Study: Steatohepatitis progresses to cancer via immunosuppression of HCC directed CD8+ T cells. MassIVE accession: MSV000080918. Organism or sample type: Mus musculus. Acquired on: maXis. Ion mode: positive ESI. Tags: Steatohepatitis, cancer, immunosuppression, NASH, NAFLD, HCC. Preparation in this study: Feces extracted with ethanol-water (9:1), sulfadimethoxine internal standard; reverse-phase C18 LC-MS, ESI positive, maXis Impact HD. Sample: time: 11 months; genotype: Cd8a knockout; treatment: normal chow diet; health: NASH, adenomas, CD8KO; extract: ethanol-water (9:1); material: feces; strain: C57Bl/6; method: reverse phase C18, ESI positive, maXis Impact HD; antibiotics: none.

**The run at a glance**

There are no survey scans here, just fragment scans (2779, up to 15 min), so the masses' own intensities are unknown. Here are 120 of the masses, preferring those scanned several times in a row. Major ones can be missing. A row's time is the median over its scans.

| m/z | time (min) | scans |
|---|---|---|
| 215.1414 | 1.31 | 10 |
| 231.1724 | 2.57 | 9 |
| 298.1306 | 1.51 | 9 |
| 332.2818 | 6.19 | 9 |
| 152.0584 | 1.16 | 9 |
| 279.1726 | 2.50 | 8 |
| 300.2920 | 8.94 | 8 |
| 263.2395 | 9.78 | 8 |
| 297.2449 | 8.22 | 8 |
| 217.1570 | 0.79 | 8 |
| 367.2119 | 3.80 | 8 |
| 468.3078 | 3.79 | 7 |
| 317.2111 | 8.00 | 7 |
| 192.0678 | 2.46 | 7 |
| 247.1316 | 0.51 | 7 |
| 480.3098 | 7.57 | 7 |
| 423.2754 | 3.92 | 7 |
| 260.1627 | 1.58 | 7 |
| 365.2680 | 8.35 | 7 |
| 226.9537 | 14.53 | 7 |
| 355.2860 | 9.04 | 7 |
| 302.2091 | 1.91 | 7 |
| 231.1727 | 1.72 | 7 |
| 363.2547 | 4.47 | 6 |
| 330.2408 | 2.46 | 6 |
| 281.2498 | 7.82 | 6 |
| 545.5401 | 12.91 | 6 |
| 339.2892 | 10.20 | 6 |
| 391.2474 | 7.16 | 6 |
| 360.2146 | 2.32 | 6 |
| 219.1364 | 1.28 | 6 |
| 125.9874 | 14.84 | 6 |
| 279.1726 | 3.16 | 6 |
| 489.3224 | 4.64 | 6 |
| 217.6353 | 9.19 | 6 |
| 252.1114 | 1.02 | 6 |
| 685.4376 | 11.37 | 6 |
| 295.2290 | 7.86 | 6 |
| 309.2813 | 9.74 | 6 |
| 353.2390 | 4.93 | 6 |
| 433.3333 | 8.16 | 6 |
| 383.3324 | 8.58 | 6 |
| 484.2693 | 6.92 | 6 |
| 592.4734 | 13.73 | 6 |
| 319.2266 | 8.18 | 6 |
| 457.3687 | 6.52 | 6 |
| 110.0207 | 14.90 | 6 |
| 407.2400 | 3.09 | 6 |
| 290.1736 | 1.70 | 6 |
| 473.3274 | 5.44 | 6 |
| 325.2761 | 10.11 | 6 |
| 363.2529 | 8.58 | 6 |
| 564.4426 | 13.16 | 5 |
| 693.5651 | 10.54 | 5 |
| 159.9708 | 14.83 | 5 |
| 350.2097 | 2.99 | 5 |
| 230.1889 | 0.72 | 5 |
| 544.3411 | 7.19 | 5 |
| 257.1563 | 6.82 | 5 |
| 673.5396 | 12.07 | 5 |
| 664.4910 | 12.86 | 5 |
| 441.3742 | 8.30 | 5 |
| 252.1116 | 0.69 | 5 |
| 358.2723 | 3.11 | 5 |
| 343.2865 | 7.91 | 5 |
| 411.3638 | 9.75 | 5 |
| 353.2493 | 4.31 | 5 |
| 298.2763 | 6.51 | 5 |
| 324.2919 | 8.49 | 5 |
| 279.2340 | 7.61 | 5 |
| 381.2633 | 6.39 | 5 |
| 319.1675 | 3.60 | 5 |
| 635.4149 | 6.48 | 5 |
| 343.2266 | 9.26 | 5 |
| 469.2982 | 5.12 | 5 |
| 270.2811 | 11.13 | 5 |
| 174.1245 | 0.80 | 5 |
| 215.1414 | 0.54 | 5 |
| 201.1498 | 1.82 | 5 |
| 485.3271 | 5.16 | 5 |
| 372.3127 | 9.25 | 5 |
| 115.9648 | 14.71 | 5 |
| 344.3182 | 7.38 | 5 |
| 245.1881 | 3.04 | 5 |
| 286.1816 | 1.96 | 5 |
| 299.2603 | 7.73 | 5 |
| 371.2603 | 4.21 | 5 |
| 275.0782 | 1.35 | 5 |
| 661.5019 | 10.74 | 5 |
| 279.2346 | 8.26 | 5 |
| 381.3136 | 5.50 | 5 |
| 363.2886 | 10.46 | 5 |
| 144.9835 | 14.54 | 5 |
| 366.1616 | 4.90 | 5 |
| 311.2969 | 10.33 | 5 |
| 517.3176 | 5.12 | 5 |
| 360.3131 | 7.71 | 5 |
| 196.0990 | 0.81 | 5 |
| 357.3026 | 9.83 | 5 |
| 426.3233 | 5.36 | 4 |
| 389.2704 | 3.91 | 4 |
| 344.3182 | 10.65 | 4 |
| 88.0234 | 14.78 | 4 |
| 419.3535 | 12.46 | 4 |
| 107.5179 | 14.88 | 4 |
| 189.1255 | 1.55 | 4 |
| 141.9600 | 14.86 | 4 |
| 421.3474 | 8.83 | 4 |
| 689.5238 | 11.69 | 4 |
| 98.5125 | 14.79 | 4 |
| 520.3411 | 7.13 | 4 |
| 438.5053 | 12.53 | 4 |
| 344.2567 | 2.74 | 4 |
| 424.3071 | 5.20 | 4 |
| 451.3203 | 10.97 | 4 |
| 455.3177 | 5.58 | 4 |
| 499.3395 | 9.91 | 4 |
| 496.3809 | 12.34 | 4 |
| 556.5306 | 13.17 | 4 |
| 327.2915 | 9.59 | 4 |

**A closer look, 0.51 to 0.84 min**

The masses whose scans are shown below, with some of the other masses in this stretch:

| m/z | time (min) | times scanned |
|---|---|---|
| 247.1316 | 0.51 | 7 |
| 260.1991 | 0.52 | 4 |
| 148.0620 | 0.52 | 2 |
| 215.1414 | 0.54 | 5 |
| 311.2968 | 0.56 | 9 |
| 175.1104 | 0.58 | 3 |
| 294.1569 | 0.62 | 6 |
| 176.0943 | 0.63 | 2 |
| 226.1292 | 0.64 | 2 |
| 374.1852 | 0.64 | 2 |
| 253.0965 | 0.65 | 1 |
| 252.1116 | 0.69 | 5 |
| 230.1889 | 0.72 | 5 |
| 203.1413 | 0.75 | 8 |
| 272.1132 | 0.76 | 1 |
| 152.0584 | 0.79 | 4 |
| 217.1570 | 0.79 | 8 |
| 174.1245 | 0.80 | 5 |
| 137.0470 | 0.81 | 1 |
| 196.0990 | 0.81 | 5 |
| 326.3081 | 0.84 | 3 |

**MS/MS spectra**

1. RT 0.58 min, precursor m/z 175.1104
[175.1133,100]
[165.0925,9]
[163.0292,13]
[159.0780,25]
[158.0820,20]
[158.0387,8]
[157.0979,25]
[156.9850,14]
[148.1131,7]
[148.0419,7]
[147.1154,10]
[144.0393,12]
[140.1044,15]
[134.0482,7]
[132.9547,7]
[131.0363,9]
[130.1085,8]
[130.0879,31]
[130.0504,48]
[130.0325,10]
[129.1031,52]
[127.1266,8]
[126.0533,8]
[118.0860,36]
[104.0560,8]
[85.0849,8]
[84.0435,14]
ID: Precursor loses CO to 147.1154, CH3NO to 130.0879. Fragments with one fitting formula: 130.0879 C6H12NO2+.

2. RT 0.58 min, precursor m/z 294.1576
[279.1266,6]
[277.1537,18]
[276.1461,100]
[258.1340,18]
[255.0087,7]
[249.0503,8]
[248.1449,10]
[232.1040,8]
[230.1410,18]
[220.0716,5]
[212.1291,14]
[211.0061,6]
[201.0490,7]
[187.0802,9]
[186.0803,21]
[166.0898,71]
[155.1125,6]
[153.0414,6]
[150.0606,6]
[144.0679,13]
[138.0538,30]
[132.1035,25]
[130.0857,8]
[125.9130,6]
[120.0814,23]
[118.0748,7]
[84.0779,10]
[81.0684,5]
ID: Tentative composition C12H24NO7+. A better scan would help confirm this. Estimated probability 0.84.
Assigned peaks: 276.1461 = C12H22NO6+ (loss of H2O) | 258.1340 = C12H20NO5+ (loss of 2 H2O) | 230.1410 = C11H20NO4+ (loss of CH2O2 + H2O) | 212.1291 = C11H18NO3+ | 153.0414 = C4H9O6+ | 132.1035 = C6H14NO2+ | 130.0857 = C6H12NO2+ | 120.0814 = C8H10N+

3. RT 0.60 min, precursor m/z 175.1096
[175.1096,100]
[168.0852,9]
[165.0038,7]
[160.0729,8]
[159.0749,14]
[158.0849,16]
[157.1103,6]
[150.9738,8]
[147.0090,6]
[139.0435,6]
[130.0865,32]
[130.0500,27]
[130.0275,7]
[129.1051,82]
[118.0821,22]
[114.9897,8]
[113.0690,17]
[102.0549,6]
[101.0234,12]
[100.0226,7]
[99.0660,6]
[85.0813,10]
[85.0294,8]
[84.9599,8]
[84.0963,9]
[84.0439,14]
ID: The ion is C7H15N2O3+. A better scan would help confirm this.

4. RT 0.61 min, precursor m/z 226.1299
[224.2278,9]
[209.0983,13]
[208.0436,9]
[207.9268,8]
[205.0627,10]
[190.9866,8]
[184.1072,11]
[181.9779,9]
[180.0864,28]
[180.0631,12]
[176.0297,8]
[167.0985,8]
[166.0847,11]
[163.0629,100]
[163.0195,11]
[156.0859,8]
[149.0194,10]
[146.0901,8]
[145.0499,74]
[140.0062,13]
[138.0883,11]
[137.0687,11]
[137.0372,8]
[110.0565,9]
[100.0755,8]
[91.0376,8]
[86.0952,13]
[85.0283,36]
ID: Tentative composition C8H20NO6+.

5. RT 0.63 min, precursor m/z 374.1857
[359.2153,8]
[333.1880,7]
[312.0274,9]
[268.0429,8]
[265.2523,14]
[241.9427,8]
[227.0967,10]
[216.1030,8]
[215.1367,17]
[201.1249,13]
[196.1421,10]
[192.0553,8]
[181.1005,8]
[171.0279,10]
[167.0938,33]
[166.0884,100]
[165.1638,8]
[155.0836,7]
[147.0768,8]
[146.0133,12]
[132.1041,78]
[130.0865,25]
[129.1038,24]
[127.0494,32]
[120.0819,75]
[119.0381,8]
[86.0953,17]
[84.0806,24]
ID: Fragments with one fitting formula: 166.0884 C9H12NO2+, 147.0768 C5H11N2O3+, 129.1038 C6H13N2O+, 120.0819 C8H10N+, 84.0806 C5H10N+. Possible markers: 120.0819 (phenylalanine immonium), 84.0806 (lysine or pipecolate immonium).

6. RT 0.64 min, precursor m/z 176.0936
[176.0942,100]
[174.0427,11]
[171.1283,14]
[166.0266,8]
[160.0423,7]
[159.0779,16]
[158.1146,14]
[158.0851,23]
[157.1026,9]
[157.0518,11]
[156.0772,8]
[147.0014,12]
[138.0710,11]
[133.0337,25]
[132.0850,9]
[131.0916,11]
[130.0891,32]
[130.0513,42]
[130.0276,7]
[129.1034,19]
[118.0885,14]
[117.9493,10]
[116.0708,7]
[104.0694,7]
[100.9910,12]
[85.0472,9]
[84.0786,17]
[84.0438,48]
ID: Tentative composition C7H14NO4+.

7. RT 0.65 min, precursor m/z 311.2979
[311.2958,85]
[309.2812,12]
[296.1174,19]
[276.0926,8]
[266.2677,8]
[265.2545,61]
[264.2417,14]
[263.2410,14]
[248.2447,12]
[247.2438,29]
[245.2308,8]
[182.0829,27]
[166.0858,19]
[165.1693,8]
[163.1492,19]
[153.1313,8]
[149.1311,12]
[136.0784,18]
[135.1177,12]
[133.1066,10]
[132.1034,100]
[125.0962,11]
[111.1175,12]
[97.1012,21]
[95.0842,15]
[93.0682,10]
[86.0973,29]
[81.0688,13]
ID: Fragments with one fitting formula: 111.1175 C8H15+, 97.1012 C7H13+, 86.0973 C5H12N+. Possible markers: 86.0973 (leucine or isoleucine immonium).

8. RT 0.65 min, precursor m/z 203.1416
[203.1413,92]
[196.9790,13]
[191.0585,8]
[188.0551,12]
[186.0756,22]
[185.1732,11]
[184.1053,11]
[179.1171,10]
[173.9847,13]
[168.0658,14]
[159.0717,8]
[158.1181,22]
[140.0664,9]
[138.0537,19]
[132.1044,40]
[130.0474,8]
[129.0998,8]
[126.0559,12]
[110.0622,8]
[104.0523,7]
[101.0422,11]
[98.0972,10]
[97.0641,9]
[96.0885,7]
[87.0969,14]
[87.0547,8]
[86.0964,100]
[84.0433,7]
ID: Fragments with one fitting formula: 98.0972 C6H12N+.

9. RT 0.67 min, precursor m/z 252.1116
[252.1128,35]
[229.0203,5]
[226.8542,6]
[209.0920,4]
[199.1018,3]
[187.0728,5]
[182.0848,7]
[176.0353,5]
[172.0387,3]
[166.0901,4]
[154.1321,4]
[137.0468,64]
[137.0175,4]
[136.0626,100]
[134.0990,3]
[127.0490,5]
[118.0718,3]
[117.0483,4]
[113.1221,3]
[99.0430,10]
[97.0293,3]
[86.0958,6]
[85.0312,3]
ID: Tentatively Deoxyadenosine, Nc1ncnc2c1ncn2C1CC(O)C(CO)O1 (C10H13N5O3, [M+H]+). A better scan would help confirm this. Estimated probability 0.51.
Assigned peaks: 252.1128 = C10H14N5O3+ (precursor) | 137.0468 = C5H5N4O+ | 136.0626 = C5H6N5+
Chance of each structure for C10H13N5O3 [M+H]+: Deoxyadenosine, Nc1ncnc2c1ncn2C1CC(O)C(CO)O1: 51% | cordycepin, Nc1ncnc2c1ncn2C1OC(CO)CC1O: 9% | 5'-deoxyadenosine, CC1OC(n2cnc3c(N)ncnc32)C(O)C1O: 6% | other: 34%

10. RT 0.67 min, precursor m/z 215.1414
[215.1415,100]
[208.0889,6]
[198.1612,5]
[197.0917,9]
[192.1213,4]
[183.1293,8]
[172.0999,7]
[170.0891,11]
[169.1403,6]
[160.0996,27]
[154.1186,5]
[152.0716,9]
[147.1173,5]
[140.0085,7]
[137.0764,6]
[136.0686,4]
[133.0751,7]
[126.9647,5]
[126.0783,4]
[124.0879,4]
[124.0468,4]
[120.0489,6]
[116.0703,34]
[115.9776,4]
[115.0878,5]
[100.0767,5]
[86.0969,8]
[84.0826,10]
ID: Tentative composition C10H19N2O3+. A better scan would help confirm this.

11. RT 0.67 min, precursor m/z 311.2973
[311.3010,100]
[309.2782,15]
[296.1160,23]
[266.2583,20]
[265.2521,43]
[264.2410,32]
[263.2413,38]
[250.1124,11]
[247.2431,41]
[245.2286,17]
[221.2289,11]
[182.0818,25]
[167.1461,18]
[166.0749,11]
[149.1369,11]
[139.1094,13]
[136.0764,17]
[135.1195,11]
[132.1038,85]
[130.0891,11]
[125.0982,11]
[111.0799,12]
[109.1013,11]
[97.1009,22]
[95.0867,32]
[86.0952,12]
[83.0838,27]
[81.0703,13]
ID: Fragments with one fitting formula: 97.1009 C7H13+, 95.0867 C7H11+, 81.0703 C6H9+.

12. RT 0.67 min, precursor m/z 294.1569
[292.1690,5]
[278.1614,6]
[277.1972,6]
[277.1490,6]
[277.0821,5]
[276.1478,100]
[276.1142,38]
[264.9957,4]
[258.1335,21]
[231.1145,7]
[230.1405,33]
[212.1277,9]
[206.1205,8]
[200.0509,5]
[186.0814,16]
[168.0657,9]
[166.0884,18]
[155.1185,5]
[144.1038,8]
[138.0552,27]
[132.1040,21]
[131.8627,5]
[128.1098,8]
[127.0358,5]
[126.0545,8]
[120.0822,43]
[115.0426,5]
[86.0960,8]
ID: Tentative composition C12H24NO7+. Estimated probability 0.57.
Assigned peaks: 276.1478 = C12H22NO6+ (loss of H2O) | 258.1335 = C12H20NO5+ (loss of 2 H2O) | 230.1405 = C11H20NO4+ (loss of CH2O2 + H2O) | 212.1277 = C11H18NO3+ | 166.0884 = C9H12NO2+ | 144.1038 = C7H14NO2+ | 138.0552 = C7H8NO2+ | 126.0545 = C6H8NO2+ | 120.0822 = C8H10N+ | 86.0960 = C5H12N+

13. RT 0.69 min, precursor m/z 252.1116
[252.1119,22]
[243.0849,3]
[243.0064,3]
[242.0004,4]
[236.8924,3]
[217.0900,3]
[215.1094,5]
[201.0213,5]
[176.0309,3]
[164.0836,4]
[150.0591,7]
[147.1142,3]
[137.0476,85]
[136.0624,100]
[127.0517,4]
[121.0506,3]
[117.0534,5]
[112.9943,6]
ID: Tentatively Deoxyadenosine, Nc1ncnc2c1ncn2C1CC(O)C(CO)O1 (C10H13N5O3, [M+H]+). Estimated probability 0.51.
Assigned peaks: 252.1119 = C10H14N5O3+ (precursor) | 136.0624 = C5H6N5+ | 127.0517 = C5H7N2O2+
Chance of each structure for C10H13N5O3 [M+H]+: Deoxyadenosine, Nc1ncnc2c1ncn2C1CC(O)C(CO)O1: 51% | cordycepin, Nc1ncnc2c1ncn2C1OC(CO)CC1O: 10% | 5'-deoxyadenosine, CC1OC(n2cnc3c(N)ncnc32)C(O)C1O: 7% | other: 32%

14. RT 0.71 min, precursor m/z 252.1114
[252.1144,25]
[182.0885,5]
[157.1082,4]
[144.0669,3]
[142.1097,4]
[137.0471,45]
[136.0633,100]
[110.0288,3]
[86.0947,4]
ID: Ion C10H14N5O3+, likely [M+H]+ of C10H13N5O3; structure open. Estimated probability 0.86.
Assigned peaks: 137.0471 = C5H5N4O+ | 136.0633 = C5H6N5+
Chance of each structure for C10H13N5O3 [M+H]+: cordycepin, Nc1ncnc2c1ncn2C1OC(CO)CC1O: 26% | other: 74%

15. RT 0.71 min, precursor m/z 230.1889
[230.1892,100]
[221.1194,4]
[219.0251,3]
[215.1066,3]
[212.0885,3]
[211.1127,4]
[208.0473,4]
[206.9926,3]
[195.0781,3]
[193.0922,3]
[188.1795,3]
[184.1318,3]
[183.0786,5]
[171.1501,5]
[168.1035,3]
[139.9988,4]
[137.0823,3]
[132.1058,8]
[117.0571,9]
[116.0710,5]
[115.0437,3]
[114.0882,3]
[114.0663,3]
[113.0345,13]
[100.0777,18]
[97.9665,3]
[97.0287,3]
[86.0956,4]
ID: Tentative composition C11H24N3O2+. A better scan would help confirm this.

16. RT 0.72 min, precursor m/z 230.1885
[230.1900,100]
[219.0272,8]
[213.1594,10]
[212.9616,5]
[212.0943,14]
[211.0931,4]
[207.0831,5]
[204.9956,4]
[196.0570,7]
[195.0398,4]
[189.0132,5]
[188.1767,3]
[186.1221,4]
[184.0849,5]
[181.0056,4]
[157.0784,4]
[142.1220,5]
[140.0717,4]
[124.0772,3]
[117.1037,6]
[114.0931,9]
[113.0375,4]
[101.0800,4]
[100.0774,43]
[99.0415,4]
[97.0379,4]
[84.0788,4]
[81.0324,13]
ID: Fragments with one fitting formula: 117.1037 C5H13N2O+, 114.0931 C6H12NO+, 100.0774 C5H10NO+.

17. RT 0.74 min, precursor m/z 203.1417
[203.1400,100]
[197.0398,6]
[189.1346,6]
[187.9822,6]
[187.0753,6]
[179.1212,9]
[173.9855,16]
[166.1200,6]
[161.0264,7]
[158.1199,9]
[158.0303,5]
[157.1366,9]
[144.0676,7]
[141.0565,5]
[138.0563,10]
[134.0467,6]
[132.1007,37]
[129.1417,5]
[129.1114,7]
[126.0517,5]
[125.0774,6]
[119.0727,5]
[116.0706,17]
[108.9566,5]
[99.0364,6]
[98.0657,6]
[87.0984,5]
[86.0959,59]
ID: Precursor loses CH3NO to 158.1199, CH2O2 to 157.1366, C3H9N to 144.0676.

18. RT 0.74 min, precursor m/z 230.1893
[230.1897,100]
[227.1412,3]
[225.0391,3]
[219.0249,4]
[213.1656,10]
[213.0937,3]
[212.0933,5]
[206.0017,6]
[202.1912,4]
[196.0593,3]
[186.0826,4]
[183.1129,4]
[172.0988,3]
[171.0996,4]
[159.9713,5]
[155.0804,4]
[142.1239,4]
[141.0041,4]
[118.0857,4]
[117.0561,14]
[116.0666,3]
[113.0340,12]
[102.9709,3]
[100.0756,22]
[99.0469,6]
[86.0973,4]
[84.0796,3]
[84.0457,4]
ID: Fragments with one fitting formula: 86.0973 C5H12N+, 84.0457 C4H6NO+. Possible markers: 86.0973 (leucine or isoleucine immonium), 84.0457 (glutamate or glutamine fragment).

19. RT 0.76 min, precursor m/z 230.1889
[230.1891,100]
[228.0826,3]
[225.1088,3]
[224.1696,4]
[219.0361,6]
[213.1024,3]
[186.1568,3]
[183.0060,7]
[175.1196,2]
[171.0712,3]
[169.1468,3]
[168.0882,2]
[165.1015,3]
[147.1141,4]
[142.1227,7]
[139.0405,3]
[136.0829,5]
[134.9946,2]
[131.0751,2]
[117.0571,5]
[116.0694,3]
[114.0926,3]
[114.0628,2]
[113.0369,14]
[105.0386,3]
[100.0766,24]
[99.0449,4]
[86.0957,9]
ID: Tentative composition C11H24N3O2+. A better scan would help confirm this.

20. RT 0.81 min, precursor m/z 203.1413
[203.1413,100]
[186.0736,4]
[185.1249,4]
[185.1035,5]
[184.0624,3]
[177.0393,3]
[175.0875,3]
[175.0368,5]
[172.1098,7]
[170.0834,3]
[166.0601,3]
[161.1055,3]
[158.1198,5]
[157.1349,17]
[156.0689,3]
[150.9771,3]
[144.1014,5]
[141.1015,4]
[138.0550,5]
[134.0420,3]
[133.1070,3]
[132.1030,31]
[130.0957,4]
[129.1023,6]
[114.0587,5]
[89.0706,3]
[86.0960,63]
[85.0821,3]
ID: Ion C9H19N2O3+, likely [M+H]+ of C9H18N2O3; structure open. Estimated probability 0.82. Likely class: Carboxylic acids and derivatives.
Assigned peaks: 203.1413 = C9H19N2O3+ (precursor) | 157.1349 = C8H17N2O+ (loss of CH2O2) | 144.1014 = C7H14NO2+ (loss of C2H5NO) | 132.1030 = C6H14NO2+ (loss of C3H5NO) | 129.1023 = C6H13N2O+ (loss of C3H6O2) | 89.0706 = C3H9N2O+ | 86.0960 = C5H12N+
Chance of each structure for C9H18N2O3 [M+H]+: Ala-Ile, CCC(C)C(NC(=O)C(C)N)C(=O)O: 6% | Ala-Leu, CC(C)CC(NC(=O)C(C)N)C(=O)O: 6% | other: 88%

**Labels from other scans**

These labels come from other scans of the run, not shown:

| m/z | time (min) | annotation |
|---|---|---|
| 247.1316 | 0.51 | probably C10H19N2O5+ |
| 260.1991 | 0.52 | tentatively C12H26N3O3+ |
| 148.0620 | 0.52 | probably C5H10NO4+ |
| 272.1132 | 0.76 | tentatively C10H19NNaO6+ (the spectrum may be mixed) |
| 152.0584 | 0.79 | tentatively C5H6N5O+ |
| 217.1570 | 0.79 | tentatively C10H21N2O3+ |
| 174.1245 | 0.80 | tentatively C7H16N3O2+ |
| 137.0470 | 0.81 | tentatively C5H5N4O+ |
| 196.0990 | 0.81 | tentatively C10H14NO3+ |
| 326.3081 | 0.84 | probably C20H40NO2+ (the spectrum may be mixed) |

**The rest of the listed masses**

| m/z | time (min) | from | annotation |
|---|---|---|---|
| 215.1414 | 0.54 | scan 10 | tentatively C10H19N2O3+ |
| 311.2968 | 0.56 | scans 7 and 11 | not assigned |
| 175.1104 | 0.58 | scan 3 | probably C7H15N2O3+ |
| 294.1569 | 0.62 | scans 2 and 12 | tentatively C12H24NO7+ |
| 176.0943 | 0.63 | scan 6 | tentatively C7H14NO4+ |
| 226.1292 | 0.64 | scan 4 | tentatively C8H20NO6+ |
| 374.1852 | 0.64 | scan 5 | not assigned |
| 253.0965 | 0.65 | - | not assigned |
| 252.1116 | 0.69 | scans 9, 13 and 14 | tentatively Deoxyadenosine, C10H13N5O3 [M+H]+ |
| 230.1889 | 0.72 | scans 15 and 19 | tentatively C11H24N3O2+ |
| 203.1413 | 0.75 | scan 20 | probably C9H18N2O3 [M+H]+ |